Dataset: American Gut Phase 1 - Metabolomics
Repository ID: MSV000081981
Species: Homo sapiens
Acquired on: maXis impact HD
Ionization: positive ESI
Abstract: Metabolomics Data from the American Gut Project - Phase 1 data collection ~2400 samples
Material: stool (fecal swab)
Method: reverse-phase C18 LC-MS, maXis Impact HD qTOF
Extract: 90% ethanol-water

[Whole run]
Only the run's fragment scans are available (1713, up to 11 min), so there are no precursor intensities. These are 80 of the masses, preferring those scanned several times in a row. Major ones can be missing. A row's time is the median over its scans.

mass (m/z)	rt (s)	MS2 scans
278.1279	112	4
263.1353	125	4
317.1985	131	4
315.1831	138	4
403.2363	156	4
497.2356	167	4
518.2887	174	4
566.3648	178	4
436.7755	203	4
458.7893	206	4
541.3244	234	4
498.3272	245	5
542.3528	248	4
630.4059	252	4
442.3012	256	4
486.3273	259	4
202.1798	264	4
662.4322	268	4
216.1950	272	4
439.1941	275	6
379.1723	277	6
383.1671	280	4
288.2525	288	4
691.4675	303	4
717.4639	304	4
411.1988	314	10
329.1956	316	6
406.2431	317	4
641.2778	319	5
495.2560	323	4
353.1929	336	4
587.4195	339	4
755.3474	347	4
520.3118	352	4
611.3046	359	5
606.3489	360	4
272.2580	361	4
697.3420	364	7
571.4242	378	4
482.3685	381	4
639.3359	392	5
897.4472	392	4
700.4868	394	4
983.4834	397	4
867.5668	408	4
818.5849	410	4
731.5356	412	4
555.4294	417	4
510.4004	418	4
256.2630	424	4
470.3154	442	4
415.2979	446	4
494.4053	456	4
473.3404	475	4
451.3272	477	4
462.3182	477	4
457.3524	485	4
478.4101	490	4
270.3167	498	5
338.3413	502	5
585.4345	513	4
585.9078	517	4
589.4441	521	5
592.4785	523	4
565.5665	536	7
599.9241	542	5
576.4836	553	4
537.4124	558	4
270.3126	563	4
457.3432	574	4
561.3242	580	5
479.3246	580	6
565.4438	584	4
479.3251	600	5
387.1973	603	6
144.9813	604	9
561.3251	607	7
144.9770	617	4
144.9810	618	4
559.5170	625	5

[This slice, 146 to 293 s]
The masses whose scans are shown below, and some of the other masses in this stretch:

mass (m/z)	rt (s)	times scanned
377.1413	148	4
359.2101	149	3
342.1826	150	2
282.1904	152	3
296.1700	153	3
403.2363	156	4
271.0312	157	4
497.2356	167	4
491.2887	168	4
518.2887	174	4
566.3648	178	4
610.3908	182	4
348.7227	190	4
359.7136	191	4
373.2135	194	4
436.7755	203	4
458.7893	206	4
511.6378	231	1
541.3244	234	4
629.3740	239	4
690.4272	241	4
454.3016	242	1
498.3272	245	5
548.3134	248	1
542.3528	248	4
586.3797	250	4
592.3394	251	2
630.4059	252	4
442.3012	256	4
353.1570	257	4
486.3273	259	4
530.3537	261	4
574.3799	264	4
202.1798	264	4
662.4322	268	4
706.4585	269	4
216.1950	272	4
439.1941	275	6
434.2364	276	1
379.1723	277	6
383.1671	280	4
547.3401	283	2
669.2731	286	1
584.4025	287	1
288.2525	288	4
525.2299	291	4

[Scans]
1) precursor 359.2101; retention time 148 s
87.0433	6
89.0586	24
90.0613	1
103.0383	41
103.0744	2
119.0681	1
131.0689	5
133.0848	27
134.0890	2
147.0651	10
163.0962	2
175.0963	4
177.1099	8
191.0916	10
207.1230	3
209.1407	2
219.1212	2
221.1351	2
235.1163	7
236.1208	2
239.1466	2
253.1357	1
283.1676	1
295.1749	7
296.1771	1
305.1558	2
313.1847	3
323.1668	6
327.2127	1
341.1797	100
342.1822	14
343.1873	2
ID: Probably not a sample metabolite as such: magnesium adduct ion, MgC17H35O4S+.

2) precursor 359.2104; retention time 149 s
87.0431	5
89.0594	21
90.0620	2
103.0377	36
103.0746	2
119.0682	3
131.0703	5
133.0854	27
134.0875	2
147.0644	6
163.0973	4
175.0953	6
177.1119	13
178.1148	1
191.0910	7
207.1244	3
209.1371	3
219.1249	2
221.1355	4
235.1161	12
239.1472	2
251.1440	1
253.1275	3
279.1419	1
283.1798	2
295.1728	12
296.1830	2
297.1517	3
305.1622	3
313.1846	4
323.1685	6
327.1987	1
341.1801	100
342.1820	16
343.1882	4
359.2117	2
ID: Probably not a sample metabolite as such: magnesium adduct ion, MgC17H35O4S+.

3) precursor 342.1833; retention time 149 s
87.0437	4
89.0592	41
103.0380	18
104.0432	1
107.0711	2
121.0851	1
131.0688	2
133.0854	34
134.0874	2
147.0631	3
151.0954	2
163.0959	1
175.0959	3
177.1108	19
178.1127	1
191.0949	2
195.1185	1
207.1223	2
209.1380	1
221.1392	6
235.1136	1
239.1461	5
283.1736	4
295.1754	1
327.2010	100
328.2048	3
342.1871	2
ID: Probably not a sample metabolite as such: magnesium adduct ion, MgC18H28N3S+.

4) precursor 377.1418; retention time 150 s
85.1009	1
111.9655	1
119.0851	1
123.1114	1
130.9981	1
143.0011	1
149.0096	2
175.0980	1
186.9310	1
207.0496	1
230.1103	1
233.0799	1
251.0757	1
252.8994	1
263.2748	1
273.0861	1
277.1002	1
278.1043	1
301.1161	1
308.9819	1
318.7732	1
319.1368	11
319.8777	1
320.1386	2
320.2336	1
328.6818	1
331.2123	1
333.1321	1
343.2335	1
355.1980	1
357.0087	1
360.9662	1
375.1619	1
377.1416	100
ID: Best ion formula, uncertain: C14H26NaO10+. This scan alone may not settle the call.

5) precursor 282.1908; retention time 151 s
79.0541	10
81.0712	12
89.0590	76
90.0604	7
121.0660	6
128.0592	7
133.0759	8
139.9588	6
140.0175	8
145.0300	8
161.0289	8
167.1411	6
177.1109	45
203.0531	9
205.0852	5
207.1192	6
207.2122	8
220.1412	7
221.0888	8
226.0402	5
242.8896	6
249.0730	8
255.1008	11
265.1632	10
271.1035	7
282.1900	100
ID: Fragment formulas: 265.1632 C12H25O6+, 89.0590 C4H9O2+, 79.0541 C6H7+. C12H28NO6+; most likely C12H24O6 as [M+NH4]+. No structure assigned.
Possible structures for C12H24O6 [M+NH4]+ (probability):
- 18-Crown-6, C1COCCOCCOCCOCCOCCO1 50%
- something else 50%

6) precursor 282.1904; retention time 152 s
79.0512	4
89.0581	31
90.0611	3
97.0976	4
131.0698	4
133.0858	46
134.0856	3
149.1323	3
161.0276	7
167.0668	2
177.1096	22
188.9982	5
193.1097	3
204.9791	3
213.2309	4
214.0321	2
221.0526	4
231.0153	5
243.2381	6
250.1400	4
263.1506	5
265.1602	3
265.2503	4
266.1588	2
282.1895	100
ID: Assigned ions: 266.1588 C11H24NO6+, 149.1323 C11H17+, 133.0858 C6H13O3+, 131.0698 C6H11O3+. Best ion formula, uncertain: C12H28NO6+.

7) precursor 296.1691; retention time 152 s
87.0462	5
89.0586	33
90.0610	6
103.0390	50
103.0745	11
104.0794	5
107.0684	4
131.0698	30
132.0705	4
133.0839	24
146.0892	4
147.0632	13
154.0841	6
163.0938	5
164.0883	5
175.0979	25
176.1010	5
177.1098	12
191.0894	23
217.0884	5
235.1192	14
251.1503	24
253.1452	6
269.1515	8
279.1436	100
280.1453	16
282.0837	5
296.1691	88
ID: Best ion formula, uncertain: C12H26NO7+. The call may need more than this one scan.

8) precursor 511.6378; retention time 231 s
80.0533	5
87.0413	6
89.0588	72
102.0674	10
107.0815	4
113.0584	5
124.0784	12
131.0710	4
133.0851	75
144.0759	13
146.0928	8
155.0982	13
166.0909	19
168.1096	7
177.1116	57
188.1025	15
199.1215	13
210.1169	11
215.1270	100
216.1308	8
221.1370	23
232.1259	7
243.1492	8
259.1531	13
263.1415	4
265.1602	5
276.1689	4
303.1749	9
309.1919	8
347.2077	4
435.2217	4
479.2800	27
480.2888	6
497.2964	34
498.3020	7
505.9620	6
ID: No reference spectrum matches. No confident formula. By mass alone: 144.0759 C5H10N3O2+, 89.0588 C4H9O2+. Possible markers: 89.0588 (polyethylene glycol unit).

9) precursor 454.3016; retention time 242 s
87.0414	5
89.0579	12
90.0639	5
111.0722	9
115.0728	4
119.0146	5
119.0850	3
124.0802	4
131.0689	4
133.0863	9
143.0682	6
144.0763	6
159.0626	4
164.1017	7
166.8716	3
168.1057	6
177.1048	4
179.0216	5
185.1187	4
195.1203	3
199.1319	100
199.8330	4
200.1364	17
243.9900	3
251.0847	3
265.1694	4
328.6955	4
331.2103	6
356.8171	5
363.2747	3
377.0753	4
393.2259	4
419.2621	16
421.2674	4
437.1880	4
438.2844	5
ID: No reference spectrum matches. No confident formula. Losses from the precursor: H2O + NH3 to 419.2621. By mass alone: 133.0863 C6H13O3+.

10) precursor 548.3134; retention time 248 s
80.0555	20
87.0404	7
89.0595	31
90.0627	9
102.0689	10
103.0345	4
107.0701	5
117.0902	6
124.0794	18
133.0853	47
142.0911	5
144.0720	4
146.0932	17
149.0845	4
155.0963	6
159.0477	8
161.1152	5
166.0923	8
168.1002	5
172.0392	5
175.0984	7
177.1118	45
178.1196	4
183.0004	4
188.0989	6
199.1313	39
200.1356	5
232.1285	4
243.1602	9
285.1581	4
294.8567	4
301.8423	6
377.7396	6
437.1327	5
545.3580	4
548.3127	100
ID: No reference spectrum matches. No confident formula. By mass alone: 107.0701 C4H11O3+, 89.0595 C4H9O2+. Possible markers: 89.0595 (polyethylene glycol unit).

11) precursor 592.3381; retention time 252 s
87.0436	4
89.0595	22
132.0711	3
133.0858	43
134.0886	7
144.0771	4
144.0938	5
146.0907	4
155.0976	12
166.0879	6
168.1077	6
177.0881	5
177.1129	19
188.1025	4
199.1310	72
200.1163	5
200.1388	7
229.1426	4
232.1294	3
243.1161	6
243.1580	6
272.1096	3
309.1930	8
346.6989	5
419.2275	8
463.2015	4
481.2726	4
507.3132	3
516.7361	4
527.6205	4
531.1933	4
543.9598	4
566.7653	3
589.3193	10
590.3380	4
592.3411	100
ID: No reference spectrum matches. No confident formula. By mass alone: 89.0595 C4H9O2+, 87.0436 C4H7O2+. Possible markers: 89.0595 (polyethylene glycol unit).

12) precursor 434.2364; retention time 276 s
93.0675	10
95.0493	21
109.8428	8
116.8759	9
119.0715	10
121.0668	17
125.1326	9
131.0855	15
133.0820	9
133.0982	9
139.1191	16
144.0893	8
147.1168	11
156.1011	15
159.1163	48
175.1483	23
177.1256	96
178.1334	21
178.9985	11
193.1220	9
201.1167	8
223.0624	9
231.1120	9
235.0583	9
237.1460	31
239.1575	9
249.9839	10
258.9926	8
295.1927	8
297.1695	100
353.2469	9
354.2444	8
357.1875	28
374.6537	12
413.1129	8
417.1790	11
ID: Ion formula C20H36NO9+; adduct and structure open. This scan alone may not settle the call.

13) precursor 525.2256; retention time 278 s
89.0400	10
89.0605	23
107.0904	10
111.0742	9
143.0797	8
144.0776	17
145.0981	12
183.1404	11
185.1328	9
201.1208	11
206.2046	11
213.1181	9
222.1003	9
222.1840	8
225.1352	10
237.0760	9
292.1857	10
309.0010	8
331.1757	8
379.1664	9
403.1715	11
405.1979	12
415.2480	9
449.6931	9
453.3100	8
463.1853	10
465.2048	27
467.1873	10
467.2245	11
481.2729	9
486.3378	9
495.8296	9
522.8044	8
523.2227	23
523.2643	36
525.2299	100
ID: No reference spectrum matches. No confident formula. Losses from the precursor: C2H4O2 to 465.2048, C6H10O4 to 379.1664, C12H20O10 to 201.1208. By mass alone: 89.0605 C4H9O2+. Possible markers: 89.0605 (polyethylene glycol unit).

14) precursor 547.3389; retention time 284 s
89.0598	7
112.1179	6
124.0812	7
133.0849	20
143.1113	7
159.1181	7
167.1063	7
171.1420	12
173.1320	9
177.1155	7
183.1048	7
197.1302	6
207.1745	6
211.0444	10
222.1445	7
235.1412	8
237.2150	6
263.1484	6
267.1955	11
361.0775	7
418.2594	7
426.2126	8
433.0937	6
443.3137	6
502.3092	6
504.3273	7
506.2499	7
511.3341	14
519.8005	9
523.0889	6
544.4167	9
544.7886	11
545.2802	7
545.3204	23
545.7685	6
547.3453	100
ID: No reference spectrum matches. No confident formula. By mass alone: 173.1320 C13H17+, 89.0598 C4H9O2+. Possible markers: 89.0598 (polyethylene glycol unit).

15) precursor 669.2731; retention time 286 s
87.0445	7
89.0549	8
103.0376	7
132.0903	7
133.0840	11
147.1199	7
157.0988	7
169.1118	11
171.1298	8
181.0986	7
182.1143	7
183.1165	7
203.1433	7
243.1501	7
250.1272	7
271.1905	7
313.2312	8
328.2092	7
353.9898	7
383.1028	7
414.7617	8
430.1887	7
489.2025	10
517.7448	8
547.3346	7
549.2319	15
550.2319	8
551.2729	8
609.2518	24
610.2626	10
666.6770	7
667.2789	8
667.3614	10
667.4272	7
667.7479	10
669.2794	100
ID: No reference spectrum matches. No confident formula. Losses from the precursor: C2H4O2 to 609.2518. By mass alone: 87.0445 C4H7O2+.

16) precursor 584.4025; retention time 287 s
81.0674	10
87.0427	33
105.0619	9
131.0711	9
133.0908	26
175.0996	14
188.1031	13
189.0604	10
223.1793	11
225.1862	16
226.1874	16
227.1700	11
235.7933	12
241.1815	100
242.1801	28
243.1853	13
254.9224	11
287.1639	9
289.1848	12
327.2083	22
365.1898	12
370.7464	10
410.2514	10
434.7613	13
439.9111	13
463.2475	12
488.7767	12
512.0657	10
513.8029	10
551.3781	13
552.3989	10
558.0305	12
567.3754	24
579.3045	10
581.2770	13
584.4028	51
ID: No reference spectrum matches. No confident formula. Losses from the precursor: NH3 to 567.3754.

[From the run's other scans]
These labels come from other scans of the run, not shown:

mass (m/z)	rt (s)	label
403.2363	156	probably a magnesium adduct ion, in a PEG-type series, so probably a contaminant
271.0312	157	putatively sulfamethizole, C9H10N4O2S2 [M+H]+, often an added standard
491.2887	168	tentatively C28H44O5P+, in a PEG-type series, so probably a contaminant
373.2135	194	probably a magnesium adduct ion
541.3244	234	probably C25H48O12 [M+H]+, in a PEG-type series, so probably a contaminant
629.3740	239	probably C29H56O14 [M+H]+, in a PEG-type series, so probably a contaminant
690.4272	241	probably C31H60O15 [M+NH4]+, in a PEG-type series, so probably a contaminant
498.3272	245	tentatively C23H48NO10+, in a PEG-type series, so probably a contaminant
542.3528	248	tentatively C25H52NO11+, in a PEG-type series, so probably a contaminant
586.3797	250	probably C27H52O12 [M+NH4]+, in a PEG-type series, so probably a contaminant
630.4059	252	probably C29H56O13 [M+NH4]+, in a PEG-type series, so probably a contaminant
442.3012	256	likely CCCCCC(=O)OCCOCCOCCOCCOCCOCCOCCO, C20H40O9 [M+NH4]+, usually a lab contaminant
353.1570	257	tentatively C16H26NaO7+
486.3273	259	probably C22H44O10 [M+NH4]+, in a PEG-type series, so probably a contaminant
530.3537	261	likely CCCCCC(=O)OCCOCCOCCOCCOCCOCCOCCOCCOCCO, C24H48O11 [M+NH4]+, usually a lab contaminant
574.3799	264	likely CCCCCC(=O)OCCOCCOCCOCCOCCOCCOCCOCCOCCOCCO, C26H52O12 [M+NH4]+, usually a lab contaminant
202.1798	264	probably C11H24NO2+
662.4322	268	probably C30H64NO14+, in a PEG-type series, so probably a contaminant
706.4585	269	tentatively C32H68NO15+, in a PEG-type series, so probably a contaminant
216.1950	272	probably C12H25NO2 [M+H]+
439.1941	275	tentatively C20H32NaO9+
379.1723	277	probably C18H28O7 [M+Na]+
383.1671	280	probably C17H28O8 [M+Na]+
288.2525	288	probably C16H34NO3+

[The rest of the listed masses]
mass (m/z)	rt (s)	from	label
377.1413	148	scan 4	tentatively C14H26NaO10+
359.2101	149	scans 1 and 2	probably a magnesium adduct ion, in a PEG-type series, so probably a contaminant
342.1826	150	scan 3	probably a magnesium adduct ion
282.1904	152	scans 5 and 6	probably C12H24O6 [M+NH4]+
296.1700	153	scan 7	tentatively C12H26NO7+
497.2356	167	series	likely a PEG-type polymer or detergent, one of a series 44.026 Da apart in neutral mass
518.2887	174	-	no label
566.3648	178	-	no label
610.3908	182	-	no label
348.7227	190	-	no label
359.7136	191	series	likely a PEG-type polymer or detergent, one of a series 44.026 Da apart in neutral mass
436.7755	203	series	likely a PEG-type polymer or detergent, one of a series 44.026 Da apart in neutral mass
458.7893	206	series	likely a PEG-type polymer or detergent, one of a series 44.026 Da apart in neutral mass
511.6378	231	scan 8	no label
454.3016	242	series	likely a PEG-type polymer or detergent, one of a series 44.026 Da apart in neutral mass
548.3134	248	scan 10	no label
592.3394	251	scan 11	no label
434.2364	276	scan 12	probably C20H36NO9+
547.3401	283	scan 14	no label
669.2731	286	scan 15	no label
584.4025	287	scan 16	no label
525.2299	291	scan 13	no label